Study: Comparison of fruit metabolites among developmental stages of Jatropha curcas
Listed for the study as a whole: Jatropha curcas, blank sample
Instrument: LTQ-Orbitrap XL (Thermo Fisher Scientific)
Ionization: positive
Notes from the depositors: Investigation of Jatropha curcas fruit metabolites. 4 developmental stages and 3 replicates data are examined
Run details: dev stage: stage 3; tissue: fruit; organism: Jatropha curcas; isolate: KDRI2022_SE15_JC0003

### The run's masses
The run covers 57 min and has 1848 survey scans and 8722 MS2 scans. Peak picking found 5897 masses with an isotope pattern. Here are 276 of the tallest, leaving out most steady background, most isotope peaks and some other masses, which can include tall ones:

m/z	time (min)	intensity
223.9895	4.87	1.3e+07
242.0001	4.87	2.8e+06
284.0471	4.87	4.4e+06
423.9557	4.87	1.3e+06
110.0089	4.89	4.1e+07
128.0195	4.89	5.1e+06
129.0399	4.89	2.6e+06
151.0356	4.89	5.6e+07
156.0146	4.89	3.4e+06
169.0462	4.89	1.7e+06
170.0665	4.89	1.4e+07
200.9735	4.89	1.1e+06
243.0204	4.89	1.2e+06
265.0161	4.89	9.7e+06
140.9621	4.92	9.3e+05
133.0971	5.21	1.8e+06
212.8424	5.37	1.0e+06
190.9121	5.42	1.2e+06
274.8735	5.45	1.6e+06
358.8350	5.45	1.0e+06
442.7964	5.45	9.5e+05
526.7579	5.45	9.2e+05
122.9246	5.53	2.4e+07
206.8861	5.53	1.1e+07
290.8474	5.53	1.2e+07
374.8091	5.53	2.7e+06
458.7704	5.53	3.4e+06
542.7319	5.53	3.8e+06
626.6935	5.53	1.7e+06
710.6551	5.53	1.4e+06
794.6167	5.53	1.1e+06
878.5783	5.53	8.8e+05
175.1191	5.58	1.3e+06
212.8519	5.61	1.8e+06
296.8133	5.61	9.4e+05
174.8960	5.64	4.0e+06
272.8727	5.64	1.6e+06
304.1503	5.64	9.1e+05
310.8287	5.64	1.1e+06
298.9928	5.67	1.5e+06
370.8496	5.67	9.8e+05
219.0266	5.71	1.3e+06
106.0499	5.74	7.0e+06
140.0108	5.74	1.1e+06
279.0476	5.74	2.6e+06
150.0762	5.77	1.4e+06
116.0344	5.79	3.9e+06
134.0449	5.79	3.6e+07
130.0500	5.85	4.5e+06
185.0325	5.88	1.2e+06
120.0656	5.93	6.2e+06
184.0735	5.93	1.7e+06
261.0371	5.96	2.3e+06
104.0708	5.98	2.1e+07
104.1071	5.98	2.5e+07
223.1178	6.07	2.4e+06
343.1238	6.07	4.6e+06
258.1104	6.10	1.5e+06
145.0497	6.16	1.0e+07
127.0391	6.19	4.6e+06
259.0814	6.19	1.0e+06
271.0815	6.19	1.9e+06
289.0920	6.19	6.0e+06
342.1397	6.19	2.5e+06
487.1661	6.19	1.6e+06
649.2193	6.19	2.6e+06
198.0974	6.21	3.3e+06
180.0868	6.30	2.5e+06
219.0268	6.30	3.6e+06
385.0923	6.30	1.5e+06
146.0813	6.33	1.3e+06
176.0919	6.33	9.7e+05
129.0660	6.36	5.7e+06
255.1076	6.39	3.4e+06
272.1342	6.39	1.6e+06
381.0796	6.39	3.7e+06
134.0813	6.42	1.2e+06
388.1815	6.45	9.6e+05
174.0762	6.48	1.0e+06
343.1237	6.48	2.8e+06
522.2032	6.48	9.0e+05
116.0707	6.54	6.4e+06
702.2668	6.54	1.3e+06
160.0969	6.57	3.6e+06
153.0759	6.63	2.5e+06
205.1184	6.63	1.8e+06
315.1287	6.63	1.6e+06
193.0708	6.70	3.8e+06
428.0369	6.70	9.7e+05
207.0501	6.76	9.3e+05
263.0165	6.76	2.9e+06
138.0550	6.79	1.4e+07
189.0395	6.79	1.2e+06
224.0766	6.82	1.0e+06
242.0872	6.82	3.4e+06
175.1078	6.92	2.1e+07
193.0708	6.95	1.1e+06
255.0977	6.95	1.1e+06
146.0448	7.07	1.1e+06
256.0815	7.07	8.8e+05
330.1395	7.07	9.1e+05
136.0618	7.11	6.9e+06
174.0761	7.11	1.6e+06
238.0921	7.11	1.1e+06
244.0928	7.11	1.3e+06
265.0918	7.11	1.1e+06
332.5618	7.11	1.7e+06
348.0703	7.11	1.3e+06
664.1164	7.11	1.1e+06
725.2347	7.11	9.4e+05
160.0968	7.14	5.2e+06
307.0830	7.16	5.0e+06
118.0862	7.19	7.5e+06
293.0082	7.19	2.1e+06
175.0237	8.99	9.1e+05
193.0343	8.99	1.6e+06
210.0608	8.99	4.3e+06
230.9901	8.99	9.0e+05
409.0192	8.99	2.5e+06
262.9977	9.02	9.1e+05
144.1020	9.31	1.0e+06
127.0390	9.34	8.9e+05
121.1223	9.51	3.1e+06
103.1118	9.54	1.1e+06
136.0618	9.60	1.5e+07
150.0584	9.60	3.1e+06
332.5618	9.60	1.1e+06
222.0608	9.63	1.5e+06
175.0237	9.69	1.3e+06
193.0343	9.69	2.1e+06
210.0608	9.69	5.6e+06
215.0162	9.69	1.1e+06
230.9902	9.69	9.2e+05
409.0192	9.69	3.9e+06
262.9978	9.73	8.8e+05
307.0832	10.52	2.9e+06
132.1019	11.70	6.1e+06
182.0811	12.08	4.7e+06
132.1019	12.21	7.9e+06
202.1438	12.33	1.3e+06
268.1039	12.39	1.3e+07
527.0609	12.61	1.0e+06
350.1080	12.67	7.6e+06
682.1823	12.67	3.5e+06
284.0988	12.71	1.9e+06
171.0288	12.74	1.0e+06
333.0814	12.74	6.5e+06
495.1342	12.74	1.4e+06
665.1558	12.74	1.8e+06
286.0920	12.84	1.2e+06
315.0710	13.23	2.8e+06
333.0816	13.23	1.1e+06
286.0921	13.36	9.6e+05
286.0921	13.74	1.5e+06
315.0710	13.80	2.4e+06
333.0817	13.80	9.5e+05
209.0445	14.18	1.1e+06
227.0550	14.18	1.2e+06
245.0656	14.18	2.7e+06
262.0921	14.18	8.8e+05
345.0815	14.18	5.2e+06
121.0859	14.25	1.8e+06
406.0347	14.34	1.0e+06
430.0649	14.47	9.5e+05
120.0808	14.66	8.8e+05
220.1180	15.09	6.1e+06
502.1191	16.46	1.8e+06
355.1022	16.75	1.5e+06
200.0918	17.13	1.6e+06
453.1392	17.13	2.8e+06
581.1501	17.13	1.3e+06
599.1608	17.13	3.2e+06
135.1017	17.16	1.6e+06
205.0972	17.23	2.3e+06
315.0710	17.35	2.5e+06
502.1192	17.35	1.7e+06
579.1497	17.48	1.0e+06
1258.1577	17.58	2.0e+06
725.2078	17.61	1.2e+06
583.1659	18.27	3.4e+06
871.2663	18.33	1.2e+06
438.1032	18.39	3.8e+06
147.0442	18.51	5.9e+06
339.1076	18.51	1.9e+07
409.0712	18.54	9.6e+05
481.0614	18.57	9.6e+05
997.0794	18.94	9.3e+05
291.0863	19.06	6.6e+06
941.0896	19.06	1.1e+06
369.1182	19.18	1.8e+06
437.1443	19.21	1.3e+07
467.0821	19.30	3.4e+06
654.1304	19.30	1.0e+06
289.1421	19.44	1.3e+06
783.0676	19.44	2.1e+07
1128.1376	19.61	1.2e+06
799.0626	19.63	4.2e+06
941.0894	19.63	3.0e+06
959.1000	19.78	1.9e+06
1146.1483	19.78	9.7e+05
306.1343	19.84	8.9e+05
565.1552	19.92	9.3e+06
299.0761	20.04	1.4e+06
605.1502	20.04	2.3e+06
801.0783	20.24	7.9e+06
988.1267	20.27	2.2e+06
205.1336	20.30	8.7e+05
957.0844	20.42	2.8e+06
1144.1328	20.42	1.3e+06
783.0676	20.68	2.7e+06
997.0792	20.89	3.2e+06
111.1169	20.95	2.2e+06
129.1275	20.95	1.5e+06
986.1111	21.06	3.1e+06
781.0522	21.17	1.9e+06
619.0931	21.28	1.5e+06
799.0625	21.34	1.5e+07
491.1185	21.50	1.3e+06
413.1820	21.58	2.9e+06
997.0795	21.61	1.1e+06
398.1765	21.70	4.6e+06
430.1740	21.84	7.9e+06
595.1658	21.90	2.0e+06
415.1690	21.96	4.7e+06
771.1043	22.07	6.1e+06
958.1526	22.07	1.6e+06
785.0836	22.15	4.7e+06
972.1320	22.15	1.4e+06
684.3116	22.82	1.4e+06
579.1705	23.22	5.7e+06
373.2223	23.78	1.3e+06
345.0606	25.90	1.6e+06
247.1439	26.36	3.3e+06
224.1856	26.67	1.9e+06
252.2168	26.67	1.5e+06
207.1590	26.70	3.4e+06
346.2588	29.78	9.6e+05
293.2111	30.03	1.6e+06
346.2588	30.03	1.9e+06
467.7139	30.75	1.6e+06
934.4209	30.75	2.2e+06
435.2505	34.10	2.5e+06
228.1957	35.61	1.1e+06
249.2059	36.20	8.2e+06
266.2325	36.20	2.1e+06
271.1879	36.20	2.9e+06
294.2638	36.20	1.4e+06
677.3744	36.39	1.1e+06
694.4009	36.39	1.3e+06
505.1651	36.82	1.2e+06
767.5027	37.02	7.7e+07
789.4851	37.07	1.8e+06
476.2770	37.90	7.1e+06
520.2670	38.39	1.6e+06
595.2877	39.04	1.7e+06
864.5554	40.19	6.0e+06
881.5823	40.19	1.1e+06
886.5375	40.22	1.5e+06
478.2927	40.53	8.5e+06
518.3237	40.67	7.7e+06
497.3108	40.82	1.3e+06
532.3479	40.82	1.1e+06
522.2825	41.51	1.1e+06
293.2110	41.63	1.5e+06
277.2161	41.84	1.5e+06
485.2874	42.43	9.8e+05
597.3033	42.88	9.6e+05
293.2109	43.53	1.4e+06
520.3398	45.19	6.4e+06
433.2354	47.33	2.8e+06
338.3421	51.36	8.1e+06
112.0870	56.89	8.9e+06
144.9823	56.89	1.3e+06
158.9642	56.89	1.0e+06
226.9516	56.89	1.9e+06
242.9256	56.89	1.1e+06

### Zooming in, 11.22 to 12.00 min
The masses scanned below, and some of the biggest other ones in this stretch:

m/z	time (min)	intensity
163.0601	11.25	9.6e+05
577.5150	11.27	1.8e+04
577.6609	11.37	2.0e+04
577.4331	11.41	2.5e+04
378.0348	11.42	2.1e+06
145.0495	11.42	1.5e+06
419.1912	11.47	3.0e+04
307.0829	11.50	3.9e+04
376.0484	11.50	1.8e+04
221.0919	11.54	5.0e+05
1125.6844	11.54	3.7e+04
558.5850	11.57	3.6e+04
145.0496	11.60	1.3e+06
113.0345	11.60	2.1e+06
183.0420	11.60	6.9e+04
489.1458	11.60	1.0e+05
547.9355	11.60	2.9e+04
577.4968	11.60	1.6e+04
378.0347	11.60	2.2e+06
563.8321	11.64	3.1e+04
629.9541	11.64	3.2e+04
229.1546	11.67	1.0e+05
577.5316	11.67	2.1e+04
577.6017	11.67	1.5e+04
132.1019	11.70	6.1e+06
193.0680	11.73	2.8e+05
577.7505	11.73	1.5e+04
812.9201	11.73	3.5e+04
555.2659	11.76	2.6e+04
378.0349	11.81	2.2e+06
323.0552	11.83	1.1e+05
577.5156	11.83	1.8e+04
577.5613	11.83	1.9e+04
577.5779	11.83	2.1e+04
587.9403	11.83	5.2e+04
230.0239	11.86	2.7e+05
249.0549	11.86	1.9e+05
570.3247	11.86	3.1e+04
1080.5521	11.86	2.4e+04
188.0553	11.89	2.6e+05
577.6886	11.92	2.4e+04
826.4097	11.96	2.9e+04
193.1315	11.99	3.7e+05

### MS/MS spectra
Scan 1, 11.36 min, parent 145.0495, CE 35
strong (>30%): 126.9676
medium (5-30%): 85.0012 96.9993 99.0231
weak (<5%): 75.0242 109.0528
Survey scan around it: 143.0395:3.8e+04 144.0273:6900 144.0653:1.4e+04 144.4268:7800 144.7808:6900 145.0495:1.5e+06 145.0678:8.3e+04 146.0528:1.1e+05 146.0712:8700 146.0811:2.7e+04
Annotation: Tentative composition C6H9O4+. Some main peaks are unassigned, so the spectrum may be mixed.

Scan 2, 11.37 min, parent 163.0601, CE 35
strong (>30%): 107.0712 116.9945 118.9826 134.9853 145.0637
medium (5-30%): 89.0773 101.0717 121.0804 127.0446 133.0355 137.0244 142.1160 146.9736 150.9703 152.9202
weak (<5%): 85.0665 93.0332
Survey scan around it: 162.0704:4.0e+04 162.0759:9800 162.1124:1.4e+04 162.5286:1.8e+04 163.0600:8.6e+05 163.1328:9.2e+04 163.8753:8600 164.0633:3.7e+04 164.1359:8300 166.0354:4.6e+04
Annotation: Tentative composition C6H11O5+. This ion alone may not settle the call. Some main peaks are unassigned, so the spectrum may be mixed.

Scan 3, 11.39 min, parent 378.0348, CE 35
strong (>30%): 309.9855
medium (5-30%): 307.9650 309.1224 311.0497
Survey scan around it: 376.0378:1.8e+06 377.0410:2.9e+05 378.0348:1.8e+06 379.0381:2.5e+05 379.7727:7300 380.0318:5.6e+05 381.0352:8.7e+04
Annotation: Reads as inorganic or metal-containing ion. A better scan would help confirm this.

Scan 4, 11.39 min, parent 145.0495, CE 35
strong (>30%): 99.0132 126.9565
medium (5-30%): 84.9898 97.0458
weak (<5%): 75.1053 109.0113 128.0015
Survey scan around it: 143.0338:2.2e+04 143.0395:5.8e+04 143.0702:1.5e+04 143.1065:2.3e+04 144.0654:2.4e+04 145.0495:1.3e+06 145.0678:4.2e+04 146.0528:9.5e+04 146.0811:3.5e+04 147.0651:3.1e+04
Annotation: Tentative composition C6H9O4+. A better scan would help confirm this. Some main peaks are unassigned, so the spectrum may be mixed.

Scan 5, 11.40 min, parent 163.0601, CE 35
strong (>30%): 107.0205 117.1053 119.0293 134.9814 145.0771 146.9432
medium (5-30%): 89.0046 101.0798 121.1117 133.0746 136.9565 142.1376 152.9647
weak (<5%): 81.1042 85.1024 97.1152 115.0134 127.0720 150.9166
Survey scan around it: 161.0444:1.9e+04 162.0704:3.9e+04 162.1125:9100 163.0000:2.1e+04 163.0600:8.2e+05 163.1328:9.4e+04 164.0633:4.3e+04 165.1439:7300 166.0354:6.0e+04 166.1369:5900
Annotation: Tentative composition C6H11O5+. This ion alone may not settle the call. Some main peaks are unassigned, so the spectrum may be mixed.

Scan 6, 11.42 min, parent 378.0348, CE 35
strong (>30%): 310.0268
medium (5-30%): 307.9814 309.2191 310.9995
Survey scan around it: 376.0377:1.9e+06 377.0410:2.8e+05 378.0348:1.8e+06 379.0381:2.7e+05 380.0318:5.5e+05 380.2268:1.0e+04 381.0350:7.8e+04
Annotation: Reads as inorganic or metal-containing ion. A better scan would help confirm this.

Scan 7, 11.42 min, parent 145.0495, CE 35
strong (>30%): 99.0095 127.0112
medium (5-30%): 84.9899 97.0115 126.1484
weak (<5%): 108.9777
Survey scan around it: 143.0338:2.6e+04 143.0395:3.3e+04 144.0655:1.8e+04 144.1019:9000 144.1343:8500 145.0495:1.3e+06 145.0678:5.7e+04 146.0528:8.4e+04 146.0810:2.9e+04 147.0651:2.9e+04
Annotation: Tentative composition C6H9O4+. A better scan would help confirm this. Some main peaks are unassigned, so the spectrum may be mixed.

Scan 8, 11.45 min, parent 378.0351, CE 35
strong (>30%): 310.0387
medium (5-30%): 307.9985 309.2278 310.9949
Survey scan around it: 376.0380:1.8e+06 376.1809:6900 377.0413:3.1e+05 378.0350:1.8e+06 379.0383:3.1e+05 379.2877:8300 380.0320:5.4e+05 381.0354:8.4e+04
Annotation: Reads as inorganic or metal-containing ion. A better scan would help confirm this.

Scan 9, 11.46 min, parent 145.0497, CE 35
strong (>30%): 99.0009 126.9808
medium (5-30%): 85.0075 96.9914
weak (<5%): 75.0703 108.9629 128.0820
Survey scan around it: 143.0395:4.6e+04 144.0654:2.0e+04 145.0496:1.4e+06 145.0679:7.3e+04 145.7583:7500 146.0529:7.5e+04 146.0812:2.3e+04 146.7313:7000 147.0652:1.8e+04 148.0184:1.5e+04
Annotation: Tentative composition C6H9O4+. Some main peaks are unassigned, so the spectrum may be mixed.

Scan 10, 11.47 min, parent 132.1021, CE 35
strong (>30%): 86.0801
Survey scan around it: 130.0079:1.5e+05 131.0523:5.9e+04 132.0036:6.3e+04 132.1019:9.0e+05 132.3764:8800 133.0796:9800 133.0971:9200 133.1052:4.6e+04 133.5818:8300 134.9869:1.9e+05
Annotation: Tentative composition C6H14NO2+. Some main peaks are unassigned, so the spectrum may be mixed.

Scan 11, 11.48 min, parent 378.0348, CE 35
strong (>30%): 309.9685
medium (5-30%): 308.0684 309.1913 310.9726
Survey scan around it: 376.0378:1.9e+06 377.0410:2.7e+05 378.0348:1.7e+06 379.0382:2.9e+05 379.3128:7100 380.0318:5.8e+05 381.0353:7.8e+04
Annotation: Reads as inorganic or metal-containing ion. A better scan would help confirm this.

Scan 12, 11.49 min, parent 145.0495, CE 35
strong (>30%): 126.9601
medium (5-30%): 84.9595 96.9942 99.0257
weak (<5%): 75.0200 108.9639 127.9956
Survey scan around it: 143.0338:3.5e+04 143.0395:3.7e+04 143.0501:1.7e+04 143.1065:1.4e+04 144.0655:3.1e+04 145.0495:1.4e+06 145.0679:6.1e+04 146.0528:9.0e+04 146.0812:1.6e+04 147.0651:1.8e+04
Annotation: Tentative composition C6H9O4+. A better scan would help confirm this. Some main peaks are unassigned, so the spectrum may be mixed.

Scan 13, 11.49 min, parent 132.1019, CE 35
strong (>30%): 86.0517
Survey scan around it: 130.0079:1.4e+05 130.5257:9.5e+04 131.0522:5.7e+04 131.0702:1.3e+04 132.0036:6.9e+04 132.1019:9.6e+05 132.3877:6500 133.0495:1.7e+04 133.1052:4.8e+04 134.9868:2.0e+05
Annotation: Tentative composition C6H14NO2+. Some main peaks are unassigned, so the spectrum may be mixed.

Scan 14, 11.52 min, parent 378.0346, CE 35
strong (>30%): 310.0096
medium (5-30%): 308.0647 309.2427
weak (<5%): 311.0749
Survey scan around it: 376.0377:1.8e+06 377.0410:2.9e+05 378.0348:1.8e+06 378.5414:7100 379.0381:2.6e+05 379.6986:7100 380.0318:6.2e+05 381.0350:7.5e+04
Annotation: Reads as inorganic or metal-containing ion. A better scan would help confirm this.

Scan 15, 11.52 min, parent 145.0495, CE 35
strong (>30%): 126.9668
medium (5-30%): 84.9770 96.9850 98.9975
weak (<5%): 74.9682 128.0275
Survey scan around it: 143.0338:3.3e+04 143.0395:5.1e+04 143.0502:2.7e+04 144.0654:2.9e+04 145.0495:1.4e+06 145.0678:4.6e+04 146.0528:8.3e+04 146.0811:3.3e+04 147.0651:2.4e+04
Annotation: Tentative composition C6H9O4+. A better scan would help confirm this. Some main peaks are unassigned, so the spectrum may be mixed.

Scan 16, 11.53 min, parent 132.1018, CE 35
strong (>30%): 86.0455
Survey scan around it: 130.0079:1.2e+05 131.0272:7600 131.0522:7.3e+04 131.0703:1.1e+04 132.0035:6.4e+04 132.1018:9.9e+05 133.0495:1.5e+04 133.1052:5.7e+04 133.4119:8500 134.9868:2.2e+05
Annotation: Tentative composition C6H14NO2+. Some main peaks are unassigned, so the spectrum may be mixed.

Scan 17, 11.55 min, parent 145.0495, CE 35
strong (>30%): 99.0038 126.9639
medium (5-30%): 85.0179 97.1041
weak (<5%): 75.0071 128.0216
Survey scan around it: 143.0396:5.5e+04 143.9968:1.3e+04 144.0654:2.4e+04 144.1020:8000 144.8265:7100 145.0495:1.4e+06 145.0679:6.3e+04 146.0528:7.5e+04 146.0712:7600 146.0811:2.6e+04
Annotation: Tentative composition C6H9O4+. A better scan would help confirm this. Some main peaks are unassigned, so the spectrum may be mixed.

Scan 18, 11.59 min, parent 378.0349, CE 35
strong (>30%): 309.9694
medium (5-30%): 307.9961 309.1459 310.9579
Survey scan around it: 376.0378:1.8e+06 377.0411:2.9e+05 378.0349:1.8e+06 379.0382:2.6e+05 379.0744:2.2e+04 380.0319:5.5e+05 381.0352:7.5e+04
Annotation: Reads as inorganic or metal-containing ion.

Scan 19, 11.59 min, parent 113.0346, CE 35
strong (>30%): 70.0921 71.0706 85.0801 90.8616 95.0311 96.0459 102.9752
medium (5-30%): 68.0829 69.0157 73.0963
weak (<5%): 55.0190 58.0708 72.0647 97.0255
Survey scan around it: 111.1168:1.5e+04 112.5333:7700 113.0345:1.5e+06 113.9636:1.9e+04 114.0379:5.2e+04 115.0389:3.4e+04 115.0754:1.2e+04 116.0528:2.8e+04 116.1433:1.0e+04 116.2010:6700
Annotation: Tentative composition C4H5N2O2+. A better scan would help confirm this. Some main peaks are unassigned, so the spectrum may be mixed.

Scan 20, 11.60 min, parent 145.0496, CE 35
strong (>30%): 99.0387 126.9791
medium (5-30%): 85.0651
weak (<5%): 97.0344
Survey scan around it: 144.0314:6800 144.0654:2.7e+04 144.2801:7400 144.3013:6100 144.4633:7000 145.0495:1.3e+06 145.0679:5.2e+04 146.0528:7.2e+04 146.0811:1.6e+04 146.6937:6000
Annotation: Tentative composition C6H9O4+. Some main peaks are unassigned, so the spectrum may be mixed.

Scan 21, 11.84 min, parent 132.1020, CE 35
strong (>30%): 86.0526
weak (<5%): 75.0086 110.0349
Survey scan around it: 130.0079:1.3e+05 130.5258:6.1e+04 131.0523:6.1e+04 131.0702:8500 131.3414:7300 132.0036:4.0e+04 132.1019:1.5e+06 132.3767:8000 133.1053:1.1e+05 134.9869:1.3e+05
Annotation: Tentative composition C6H14NO2+. Some main peaks are unassigned, so the spectrum may be mixed.

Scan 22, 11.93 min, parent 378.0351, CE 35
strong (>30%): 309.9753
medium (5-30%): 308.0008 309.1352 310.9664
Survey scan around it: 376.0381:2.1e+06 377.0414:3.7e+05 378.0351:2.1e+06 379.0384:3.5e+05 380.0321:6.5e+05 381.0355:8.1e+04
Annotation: Reads as inorganic or metal-containing ion. A better scan would help confirm this.

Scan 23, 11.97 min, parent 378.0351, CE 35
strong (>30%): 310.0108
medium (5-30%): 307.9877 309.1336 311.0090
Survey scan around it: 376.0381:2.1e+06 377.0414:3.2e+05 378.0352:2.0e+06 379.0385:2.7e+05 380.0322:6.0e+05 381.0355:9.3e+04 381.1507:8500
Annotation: Reads as inorganic or metal-containing ion. A better scan would help confirm this.

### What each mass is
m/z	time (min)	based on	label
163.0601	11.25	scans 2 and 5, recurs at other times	tentatively C6H11O5+ (the spectrum may be mixed) (perhaps background, or a peak's tail)
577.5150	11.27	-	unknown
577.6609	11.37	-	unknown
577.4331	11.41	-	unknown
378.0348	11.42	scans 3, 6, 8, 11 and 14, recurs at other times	probably an inorganic or metal-containing ion (perhaps background, or a peak's tail)
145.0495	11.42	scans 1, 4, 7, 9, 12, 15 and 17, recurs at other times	tentatively C6H9O4+ (the spectrum may be mixed) (perhaps background, or a peak's tail)
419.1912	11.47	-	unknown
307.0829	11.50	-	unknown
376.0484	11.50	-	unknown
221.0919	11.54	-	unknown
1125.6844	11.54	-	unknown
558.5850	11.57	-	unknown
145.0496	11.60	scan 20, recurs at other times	tentatively C6H9O4+ (the spectrum may be mixed) (perhaps background, or a peak's tail)
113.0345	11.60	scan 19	tentatively C4H5N2O2+ (the spectrum may be mixed)
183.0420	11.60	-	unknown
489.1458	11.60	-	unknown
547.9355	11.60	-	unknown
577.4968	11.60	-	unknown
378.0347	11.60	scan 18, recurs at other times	probably an inorganic or metal-containing ion (perhaps background, or a peak's tail)
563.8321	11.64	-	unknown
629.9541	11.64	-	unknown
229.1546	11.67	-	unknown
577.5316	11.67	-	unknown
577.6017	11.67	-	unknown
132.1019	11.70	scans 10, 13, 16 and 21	tentatively C6H14NO2+ (the spectrum may be mixed)
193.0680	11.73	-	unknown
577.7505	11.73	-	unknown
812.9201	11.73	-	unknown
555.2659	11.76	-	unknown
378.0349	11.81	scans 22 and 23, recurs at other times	probably an inorganic or metal-containing ion (perhaps background, or a peak's tail)
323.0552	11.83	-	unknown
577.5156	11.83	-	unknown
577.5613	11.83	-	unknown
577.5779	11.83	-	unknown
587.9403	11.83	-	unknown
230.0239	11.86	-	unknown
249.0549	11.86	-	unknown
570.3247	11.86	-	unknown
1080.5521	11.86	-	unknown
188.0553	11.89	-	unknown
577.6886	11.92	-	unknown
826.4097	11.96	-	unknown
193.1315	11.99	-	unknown